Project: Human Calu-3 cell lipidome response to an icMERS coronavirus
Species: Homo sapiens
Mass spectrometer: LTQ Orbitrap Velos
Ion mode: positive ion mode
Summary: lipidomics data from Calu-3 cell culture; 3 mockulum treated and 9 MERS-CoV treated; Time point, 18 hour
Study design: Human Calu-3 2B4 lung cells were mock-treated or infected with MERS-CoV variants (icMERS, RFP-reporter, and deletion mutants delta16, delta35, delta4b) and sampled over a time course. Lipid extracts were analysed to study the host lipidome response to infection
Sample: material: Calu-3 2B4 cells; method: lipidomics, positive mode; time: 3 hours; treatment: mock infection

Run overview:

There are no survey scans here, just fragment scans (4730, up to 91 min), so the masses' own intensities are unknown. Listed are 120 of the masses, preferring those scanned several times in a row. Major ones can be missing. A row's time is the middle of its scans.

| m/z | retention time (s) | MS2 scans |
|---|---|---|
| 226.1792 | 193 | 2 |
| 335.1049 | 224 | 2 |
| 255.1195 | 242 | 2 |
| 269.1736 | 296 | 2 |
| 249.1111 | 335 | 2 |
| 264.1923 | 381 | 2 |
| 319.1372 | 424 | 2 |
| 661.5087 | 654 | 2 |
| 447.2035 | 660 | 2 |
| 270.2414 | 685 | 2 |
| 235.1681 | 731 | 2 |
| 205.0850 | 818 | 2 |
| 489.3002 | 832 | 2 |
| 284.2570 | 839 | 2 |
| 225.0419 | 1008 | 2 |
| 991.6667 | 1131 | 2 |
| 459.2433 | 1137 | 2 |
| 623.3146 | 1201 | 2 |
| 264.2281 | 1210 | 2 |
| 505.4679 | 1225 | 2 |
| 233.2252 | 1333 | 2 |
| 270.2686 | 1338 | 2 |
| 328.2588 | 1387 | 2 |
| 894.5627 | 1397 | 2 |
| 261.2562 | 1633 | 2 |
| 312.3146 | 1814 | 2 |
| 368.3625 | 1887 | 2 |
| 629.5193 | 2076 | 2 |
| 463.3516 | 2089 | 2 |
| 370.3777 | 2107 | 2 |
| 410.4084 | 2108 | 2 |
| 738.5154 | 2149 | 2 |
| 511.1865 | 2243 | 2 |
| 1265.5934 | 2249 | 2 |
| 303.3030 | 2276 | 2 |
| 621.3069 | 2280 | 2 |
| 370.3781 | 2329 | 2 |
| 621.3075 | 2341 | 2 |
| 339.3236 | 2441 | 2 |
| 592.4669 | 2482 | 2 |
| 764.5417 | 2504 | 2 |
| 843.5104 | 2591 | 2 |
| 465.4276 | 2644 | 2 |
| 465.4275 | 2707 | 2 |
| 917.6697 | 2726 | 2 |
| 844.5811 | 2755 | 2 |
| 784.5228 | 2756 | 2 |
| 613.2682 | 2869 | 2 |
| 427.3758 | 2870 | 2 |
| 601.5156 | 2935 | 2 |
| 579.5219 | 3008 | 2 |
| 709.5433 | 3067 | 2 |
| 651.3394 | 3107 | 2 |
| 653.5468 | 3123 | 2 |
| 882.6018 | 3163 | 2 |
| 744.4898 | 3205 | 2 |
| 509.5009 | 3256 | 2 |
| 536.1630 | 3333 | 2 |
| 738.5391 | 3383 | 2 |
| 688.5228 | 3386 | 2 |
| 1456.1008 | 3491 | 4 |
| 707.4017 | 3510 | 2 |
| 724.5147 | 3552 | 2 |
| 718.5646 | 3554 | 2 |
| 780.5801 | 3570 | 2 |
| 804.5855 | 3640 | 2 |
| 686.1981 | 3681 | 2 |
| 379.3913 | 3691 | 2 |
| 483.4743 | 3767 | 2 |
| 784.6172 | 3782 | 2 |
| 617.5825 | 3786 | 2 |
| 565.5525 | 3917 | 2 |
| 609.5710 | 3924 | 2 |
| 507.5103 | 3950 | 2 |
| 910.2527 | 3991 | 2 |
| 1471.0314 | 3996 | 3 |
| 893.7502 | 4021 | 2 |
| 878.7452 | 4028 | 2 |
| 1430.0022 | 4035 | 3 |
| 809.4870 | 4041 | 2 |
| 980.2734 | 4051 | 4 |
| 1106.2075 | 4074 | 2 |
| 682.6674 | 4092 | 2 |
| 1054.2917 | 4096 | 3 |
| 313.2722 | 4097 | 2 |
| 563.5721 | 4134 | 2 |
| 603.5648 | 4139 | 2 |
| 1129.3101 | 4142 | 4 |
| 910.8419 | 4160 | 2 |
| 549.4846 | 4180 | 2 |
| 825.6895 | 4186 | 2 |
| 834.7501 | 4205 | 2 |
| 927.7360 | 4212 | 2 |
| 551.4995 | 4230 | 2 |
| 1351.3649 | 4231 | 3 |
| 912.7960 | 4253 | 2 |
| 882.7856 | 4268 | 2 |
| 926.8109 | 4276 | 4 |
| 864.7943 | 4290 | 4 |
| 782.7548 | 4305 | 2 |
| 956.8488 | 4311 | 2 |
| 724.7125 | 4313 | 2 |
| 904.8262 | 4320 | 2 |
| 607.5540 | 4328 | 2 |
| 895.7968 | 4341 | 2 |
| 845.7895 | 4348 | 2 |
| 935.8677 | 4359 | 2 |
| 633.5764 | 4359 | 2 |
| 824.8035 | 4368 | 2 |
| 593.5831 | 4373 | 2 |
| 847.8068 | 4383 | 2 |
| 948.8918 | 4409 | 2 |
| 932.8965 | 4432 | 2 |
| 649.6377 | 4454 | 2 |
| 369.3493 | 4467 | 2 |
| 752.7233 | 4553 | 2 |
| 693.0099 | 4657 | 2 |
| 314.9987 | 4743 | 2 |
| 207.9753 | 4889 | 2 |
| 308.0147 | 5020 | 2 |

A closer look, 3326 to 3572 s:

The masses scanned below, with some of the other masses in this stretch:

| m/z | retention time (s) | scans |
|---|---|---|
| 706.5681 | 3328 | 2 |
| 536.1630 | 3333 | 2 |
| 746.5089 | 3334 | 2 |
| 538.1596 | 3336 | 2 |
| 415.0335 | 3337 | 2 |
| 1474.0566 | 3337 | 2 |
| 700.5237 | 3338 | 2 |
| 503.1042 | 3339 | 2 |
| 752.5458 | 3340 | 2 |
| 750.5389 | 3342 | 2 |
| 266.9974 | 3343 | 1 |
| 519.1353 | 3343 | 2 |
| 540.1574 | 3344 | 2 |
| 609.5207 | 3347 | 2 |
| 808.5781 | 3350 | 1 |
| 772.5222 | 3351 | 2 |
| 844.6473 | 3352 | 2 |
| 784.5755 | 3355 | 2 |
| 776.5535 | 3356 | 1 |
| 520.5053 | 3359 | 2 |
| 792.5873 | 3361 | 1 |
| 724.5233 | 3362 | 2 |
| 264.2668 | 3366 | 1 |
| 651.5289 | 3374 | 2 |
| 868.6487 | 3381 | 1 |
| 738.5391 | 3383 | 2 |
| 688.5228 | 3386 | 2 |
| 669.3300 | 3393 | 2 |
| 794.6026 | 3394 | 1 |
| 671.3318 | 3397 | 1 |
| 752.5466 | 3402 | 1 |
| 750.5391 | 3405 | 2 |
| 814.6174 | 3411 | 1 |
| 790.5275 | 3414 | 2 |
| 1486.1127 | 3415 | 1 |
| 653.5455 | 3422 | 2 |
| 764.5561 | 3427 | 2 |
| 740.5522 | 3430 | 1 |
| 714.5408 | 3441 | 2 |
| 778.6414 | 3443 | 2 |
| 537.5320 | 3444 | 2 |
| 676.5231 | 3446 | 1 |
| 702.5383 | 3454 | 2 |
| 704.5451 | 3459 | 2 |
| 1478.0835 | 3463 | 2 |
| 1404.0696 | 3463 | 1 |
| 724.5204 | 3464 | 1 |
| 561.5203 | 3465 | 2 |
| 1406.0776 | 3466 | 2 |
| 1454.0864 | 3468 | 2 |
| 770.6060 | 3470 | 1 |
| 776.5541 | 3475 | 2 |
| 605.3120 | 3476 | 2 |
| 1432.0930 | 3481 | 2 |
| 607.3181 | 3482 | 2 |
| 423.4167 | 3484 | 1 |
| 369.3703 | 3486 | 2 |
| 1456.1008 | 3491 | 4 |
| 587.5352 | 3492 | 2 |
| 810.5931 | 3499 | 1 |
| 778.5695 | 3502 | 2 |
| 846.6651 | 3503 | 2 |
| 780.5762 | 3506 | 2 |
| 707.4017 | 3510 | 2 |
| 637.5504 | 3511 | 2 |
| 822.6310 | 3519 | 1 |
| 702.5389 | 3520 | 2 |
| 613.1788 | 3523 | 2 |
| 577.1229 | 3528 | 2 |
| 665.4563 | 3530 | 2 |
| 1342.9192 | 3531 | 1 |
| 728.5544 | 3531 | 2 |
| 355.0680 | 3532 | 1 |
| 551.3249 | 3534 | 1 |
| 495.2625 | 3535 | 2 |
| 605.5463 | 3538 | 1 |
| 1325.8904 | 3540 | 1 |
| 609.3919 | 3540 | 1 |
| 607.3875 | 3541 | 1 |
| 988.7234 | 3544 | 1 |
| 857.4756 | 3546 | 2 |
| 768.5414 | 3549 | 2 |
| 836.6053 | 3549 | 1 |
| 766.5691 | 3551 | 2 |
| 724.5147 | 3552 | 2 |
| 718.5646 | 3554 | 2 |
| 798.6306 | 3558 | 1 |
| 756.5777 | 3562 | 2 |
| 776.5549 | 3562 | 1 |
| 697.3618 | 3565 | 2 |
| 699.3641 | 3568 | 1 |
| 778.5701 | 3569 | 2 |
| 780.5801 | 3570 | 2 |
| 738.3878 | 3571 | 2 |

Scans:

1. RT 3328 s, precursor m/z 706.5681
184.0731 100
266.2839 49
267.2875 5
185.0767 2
ether phosphatidylcholine; PC O-31:0; C39H80NO7P; [M+H]+.
Peak formulas, by exact mass:
- 184.0731 C5H15NO4P+
- 266.2839 C18H36N+

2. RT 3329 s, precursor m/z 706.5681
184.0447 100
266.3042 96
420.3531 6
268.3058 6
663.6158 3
Ion formula probably C39H81NO7P+. A better scan would help confirm this.

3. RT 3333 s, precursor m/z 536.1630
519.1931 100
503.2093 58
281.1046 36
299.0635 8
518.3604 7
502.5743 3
Reads as siloxane background ion. A better scan would help confirm this. Confidence 0.93.

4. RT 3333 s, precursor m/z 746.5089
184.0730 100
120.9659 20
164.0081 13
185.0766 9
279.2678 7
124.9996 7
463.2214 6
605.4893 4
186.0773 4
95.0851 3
Ion formula probably C41H74NNaO7P+. Confidence 0.72. Class: Glycerophospholipids.
Peak formulas, by exact mass:
- 164.0081 C2H8NNaO4P+
- 279.2678 C19H35O+
- 463.2214 C23H37NaO6P+
- 605.4893 C39H66NaO3+

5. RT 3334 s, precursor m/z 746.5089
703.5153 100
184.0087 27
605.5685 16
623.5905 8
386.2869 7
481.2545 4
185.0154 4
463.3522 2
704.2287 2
Ion formula probably C41H74NNaO7P+. A better scan would help confirm this. Much of the strong signal is not assigned to this ion.

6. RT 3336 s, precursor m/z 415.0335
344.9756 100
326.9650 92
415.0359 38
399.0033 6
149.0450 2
Reads as inorganic or metal-containing ion. Confidence 0.80.

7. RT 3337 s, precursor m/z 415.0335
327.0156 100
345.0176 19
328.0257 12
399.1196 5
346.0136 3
Reads as inorganic or metal-containing ion. A better scan would help confirm this. Confidence 0.78.

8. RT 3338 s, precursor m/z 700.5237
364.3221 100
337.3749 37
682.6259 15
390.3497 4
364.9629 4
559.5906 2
The ion is C39H75NO7P+. A better scan would help confirm this.

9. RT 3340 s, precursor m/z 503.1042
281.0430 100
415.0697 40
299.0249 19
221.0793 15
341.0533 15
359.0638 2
Reads as siloxane background ion. A better scan would help confirm this. Confidence 0.93.

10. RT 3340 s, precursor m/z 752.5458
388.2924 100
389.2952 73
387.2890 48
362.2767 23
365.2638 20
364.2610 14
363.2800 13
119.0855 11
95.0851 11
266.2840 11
Ion formula probably C43H77NO7P+. The selected precursor is its M+2 isotope peak. Confidence 0.68.

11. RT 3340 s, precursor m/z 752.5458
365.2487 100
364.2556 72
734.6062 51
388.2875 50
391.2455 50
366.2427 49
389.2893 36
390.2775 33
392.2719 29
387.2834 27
The ion is C43H77NO7P+. Confidence 0.95. Class: Glycerophospholipids. The selected precursor is its M+2 isotope peak.

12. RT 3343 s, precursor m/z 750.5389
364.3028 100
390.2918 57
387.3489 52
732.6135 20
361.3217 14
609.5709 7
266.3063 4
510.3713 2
Ion formula probably C43H77NO7P+. Confidence 0.86.
Peak formulas, by exact mass:
- 387.3489 C26H45NO+•

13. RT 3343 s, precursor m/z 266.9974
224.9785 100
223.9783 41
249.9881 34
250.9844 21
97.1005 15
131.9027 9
Reads as inorganic or metal-containing ion. A better scan would help confirm this. Confidence 0.78.

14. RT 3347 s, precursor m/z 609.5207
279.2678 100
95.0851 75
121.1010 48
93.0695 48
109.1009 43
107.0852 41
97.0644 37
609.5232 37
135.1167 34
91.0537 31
Ranked ion formulas (unconfirmed): C41H69O3+ 0.86. Top candidate: [M+H]+ of C41H68O3. Assuming C41H69O3+: fragments: 279.2678 C19H35O+, 135.1167 C10H15+, 121.1010 C9H13+, 109.1009 C8H13+, 107.0852 C8H11+, 97.0644 C6H9O+, 95.0851 C7H11+, 93.0695 C7H9+, 91.0537 C7H7+.

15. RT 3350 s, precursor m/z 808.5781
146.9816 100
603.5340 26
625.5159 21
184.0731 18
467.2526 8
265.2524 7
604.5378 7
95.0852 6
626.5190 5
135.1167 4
A weak lead: PC 36:2, C44H84NO8P, [M+Na]+. A better scan would help confirm this. Confidence 0.64.
Peak formulas, by exact mass:
- 95.0852 C7H11+
- 135.1167 C10H15+
- 146.9816 C2H5NaO4P+
- 265.2524 C18H33O+
- 467.2526 C23H41NaO6P+

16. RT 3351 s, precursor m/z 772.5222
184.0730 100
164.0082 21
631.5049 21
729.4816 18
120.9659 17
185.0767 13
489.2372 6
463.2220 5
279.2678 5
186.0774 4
Ion formula probably C43H76NNaO7P+. Confidence 0.76. Class: Glycerophospholipids.
Peak formulas, by exact mass:
- 164.0082 C2H8NNaO4P+
- 279.2678 C19H35O+
- 489.2372 C25H39NaO6P+
- 631.5049 C41H68NaO3+
- 729.4816 C41H71NaO7P+ (C2H5N lost)

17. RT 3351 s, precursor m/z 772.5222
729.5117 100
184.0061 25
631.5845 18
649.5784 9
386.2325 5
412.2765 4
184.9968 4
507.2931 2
Ion formula probably C43H76NNaO7P+. A better scan would help confirm this.

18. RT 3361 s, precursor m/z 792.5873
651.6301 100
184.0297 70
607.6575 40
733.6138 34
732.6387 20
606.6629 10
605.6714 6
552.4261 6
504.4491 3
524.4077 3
A weak lead: PC 38:4, C46H84NO8P, [M+H-H2O]+. A better scan would help confirm this. Confidence 0.68.

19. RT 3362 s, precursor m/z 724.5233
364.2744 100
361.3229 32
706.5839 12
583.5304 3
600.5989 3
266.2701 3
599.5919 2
Ion formula probably C41H75NO7P+. A better scan would help confirm this. Confidence 0.80.

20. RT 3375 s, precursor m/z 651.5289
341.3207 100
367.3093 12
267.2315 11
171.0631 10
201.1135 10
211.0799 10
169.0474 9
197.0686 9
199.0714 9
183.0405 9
Likely formula C43H72O5 ([M+H-H2O]+, ion C43H71O4+). Confidence 0.88. Class: Glycerolipids. A better scan would help confirm this.
Peak formulas, by exact mass:
- 267.2315 C17H31O2+
- 341.3207 C25H41+

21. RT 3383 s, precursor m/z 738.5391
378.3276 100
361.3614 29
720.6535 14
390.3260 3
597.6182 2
The ion is C42H77NO7P+. Confidence 0.98. Class: Glycerophospholipids. A better scan would help confirm this.

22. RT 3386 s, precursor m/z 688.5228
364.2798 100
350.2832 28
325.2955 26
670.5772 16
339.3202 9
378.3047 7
The ion is C38H75NO7P+. A better scan would help confirm this.

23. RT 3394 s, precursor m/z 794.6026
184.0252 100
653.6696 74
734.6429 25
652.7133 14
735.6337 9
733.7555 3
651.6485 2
Ion formula probably C46H85NO7P+. A better scan would help confirm this. Much of the strong signal is not assigned to this ion.

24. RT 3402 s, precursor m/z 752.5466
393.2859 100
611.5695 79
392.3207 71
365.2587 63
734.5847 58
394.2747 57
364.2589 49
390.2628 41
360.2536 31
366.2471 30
Ion formula probably C43H77NO7P+. The selected precursor is its M+2 isotope peak. Confidence 0.83.

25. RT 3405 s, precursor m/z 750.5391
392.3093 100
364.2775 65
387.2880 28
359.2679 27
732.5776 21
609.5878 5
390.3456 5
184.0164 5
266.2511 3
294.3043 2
Ion formula probably C43H77NO7P+. A better scan would help confirm this.

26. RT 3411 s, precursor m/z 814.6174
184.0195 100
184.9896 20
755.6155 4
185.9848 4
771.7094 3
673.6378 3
Ion formula probably C46H87NO8P+. The selected precursor is its M+2 isotope peak.

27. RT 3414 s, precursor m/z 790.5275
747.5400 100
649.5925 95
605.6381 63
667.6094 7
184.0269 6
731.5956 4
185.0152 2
Ion formula probably C43H78NNaO8P+. A better scan would help confirm this. Much of the strong signal is not assigned to this ion.

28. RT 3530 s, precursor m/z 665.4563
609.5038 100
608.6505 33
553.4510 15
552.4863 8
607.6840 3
The ion is C42H64O4P+. The selected precursor is its M+2 isotope peak.

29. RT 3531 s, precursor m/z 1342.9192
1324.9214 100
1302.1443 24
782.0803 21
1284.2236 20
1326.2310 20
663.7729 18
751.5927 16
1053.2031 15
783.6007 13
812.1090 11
The ion is C84H130NO8P2+. This ion alone may not settle the call. Much of the strong signal is not assigned to this ion.

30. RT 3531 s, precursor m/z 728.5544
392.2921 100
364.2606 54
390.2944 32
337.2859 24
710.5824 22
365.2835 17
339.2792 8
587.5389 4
Ion formula probably C41H79NO7P+. Confidence 0.79.
Peak formulas, by exact mass:
- 337.2859 C18H42O3P+
- 364.2606 C18H39NO4P+
- 365.2835 C26H37O+
- 392.2921 C20H43NO4P+

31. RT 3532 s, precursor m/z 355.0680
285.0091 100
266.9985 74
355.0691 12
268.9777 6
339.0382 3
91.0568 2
Reads as siloxane background ion. Confidence 0.95.

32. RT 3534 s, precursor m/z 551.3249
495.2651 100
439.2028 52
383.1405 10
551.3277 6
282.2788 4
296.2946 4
[M+H]+ of C34H47O4P; best candidate, uncertain: bis(2,4-ditert-butylphenyl) phenyl phosphate, CC(C)(C)c1ccc(OP(=O)(Oc2ccccc2)Oc2ccc(C(C)(C)C)cc2C(C)(C)C)c(C(C)(C)C)c1. Confidence 0.53. Class: Organic phosphoric acids and derivatives.
Possible structures for C34H47O4P [M+H]+ (probability):
- bis(2,4-ditert-butylphenyl) phenyl phosphate, CC(C)(C)c1ccc(OP(=O)(Oc2ccccc2)Oc2ccc(C(C)(C)C)cc2C(C)(C)C)c(C(C)(C)C)c1 (53%)
- none of these (47%)
Peak formulas, by exact mass:
- 383.1405 C22H24O4P+
- 439.2028 C26H32O4P+
- 495.2651 C30H40O4P+ (C4H8 lost)
- 551.3277 precursor

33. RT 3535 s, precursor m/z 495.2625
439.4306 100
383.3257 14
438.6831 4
The ion is C30H40O4P+. A better scan would help confirm this. Much of the strong signal is not assigned to this ion.

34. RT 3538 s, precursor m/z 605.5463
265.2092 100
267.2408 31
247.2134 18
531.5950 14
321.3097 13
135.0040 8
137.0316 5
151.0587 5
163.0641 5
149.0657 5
The ion is C39H73O4+. A better scan would help confirm this.

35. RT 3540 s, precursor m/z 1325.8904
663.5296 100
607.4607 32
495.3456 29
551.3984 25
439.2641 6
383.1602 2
Ion formula probably C84H127O8P2+. This ion alone may not settle the call. Much of the strong signal is not assigned to this ion.

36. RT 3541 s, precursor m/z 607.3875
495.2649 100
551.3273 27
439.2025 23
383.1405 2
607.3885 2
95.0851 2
Likely formula C38H55O4P ([M+H]+, ion C38H56O4P+). Confidence 0.88. Class: Organic phosphoric acids and derivatives.
Possible structures for C38H55O4P [M+H]+ (probability):
- CC(C)(C)c1ccc(OP(=O)(Oc2ccc(C(C)(C)C)cc2C(C)(C)C)Oc2ccc(C(C)(C)C)cc2C(C)(C)C)cc1 (in silico) (16%)
- (2-tert-butylphenyl) bis(2,4-ditert-butylphenyl) phosphate, CC(C)(C)c1ccc(OP(=O)(Oc2ccccc2C(C)(C)C)Oc2ccc(C(C)(C)C)cc2C(C)(C)C)c(C(C)(C)C)c1 (4%)
- none of these (80%)
Peak formulas, by exact mass:
- 439.2025 C26H32O4P+
- 495.2649 C30H40O4P+
- 551.3273 C34H48O4P+ (C4H8 lost)
- 607.3885 precursor

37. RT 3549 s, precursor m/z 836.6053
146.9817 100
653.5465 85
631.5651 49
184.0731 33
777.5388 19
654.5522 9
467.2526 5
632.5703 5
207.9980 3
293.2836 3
A weak lead: PC 38:2, C46H88NO8P, [M+Na]+. A better scan would help confirm this. Confidence 0.58.
Peak formulas, by exact mass:
- 146.9817 C2H5NaO4P+
- 467.2526 C23H41NaO6P+
- 777.5388 C43H79NaO8P+ (C3H9N lost)

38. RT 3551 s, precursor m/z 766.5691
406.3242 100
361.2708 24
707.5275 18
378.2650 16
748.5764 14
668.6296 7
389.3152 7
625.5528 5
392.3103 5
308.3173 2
Ion formula probably C44H81NO7P+. A better scan would help confirm this. Confidence 0.83.
Peak formulas, by exact mass:
- 378.2650 C22H36NO4+
- 625.5528 C42H73O3+

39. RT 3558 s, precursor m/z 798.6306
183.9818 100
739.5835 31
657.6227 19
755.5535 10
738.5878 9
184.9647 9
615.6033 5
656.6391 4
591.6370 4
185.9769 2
Ion formula probably C46H89NO7P+. A better scan would help confirm this.

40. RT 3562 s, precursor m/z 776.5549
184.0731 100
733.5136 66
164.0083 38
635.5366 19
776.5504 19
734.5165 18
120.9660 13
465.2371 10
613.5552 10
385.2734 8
Ion formula probably C45H79NO7P+. A better scan would help confirm this. Confidence 0.70.
Peak formulas, by exact mass:
- 184.0731 C5H15NO4P+
- 385.2734 C25H37O3+
- 613.5552 C41H73O3+
- 733.5136 C43H74O7P+ (C2H5N lost)
- 776.5504 precursor

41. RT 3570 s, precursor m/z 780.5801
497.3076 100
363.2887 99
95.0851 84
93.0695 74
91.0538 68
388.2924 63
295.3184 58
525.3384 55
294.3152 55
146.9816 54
Low-mass fragments fit 95.0851 C7H11+, 93.0695 C7H9+, 91.0538 C7H7+. Possible markers: 91.0538 (benzyl or tropylium).

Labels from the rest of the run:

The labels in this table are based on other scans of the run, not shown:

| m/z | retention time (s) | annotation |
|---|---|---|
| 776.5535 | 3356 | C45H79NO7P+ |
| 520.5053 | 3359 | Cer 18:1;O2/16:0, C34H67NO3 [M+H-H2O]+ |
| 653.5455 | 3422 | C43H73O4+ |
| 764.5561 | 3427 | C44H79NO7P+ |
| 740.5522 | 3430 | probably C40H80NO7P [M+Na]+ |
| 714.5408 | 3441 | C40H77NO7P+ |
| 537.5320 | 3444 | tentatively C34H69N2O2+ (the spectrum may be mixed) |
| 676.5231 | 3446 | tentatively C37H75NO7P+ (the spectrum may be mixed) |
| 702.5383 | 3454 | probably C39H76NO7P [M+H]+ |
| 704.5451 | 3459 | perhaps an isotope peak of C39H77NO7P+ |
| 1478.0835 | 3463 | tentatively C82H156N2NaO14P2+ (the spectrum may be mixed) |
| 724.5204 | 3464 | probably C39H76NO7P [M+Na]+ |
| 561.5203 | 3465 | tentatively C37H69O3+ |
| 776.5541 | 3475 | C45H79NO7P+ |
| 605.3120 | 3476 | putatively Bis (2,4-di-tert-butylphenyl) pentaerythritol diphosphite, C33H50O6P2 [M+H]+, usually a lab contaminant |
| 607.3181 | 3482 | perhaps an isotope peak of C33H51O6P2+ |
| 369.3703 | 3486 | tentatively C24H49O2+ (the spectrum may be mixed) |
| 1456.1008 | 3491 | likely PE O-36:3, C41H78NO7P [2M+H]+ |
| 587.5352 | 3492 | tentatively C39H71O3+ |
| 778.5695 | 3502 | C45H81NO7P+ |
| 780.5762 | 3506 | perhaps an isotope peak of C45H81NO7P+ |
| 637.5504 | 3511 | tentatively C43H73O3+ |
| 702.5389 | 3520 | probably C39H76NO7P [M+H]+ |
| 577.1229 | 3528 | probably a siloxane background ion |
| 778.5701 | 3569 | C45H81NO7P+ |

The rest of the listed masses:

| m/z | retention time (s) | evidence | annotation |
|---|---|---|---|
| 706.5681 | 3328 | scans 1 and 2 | PC O-31:0, C39H80NO7P [M+H]+ |
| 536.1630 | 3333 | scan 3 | probably a siloxane background ion |
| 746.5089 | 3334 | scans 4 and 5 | tentatively C41H74NNaO7P+ |
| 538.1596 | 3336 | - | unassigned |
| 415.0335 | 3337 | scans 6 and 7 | probably an inorganic or metal-containing ion |
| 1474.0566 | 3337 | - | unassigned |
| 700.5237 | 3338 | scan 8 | probably C39H75NO7P+ |
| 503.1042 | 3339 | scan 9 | probably a siloxane background ion |
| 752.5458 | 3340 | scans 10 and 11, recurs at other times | perhaps an isotope peak of C43H77NO7P+ (perhaps background, or a peak's tail) |
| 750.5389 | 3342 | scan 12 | tentatively C43H77NO7P+ |
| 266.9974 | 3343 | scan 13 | probably an inorganic or metal-containing ion |
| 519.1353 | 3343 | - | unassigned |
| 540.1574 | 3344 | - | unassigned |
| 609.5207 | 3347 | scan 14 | unassigned |
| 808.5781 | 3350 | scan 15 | tentatively PC 36:2, C44H84NO8P [M+Na]+ |
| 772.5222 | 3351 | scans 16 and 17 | tentatively C43H76NNaO7P+ |
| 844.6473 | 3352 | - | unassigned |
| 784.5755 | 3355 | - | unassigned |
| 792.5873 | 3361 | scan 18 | tentatively PC 38:4, C46H84NO8P [M+H-H2O]+ |
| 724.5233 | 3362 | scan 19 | tentatively C41H75NO7P+ |
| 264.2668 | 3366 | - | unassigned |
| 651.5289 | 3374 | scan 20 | probably C43H72O5 [M+H-H2O]+ |
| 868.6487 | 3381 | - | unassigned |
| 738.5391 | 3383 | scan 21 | probably C42H77NO7P+ |
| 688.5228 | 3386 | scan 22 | probably C38H75NO7P+ |
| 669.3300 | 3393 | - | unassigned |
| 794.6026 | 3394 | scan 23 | tentatively C46H85NO7P+ (the spectrum may be mixed) |
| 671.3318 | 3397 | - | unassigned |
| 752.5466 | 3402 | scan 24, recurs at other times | perhaps an isotope peak of C43H77NO7P+ (perhaps background, or a peak's tail) |
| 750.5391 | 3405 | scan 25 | tentatively C43H77NO7P+ |
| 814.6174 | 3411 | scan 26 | perhaps an isotope peak of C46H87NO8P+ |
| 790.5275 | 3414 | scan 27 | tentatively C43H78NNaO8P+ (the spectrum may be mixed) |
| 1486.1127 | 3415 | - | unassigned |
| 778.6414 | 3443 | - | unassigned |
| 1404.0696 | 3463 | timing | probably [2M+H]+ of the molecule that gives 724.5204 (C39H76NO7P) |
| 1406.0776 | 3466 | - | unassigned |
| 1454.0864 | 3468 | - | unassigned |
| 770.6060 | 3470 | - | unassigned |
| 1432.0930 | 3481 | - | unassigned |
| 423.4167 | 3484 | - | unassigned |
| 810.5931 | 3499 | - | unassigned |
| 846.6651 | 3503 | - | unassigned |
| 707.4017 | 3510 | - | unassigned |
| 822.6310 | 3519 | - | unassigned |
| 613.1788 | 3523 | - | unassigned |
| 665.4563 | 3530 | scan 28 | perhaps an isotope peak of C42H64O4P+ |
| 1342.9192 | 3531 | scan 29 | probably C84H130NO8P2+ (the spectrum may be mixed) |
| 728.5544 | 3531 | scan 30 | tentatively C41H79NO7P+ |
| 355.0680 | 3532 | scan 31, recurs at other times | probably a siloxane background ion (perhaps background, or a peak's tail) |
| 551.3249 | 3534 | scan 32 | tentatively bis(2,4-ditert-butylphenyl) phenyl phosphate, C34H47O4P [M+H]+, usually a lab contaminant |
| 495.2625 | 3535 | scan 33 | probably C30H40O4P+ (the spectrum may be mixed) |
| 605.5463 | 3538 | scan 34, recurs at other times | probably C39H73O4+ (perhaps background, or a peak's tail) |
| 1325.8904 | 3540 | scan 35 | tentatively C84H127O8P2+ (the spectrum may be mixed) |
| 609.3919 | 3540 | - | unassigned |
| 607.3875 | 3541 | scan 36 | probably C38H55O4P [M+H]+ |
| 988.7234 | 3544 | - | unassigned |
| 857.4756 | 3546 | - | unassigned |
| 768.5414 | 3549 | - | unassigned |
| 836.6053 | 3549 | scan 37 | tentatively PC 38:2, C46H88NO8P [M+Na]+ |
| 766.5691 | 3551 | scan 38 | tentatively C44H81NO7P+ |
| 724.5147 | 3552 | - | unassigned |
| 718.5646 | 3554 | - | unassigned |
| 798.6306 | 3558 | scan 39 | tentatively C46H89NO7P+ |
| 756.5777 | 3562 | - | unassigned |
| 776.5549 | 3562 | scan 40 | tentatively C45H79NO7P+ |
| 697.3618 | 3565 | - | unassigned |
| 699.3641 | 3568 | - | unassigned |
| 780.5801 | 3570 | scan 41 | unassigned |
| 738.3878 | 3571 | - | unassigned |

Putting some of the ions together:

- At 3464 s, 2 masses probably come from one molecule, C39H76NO7P: 724.5204 [M+Na]+ and 1404.0696 [2M+H]+.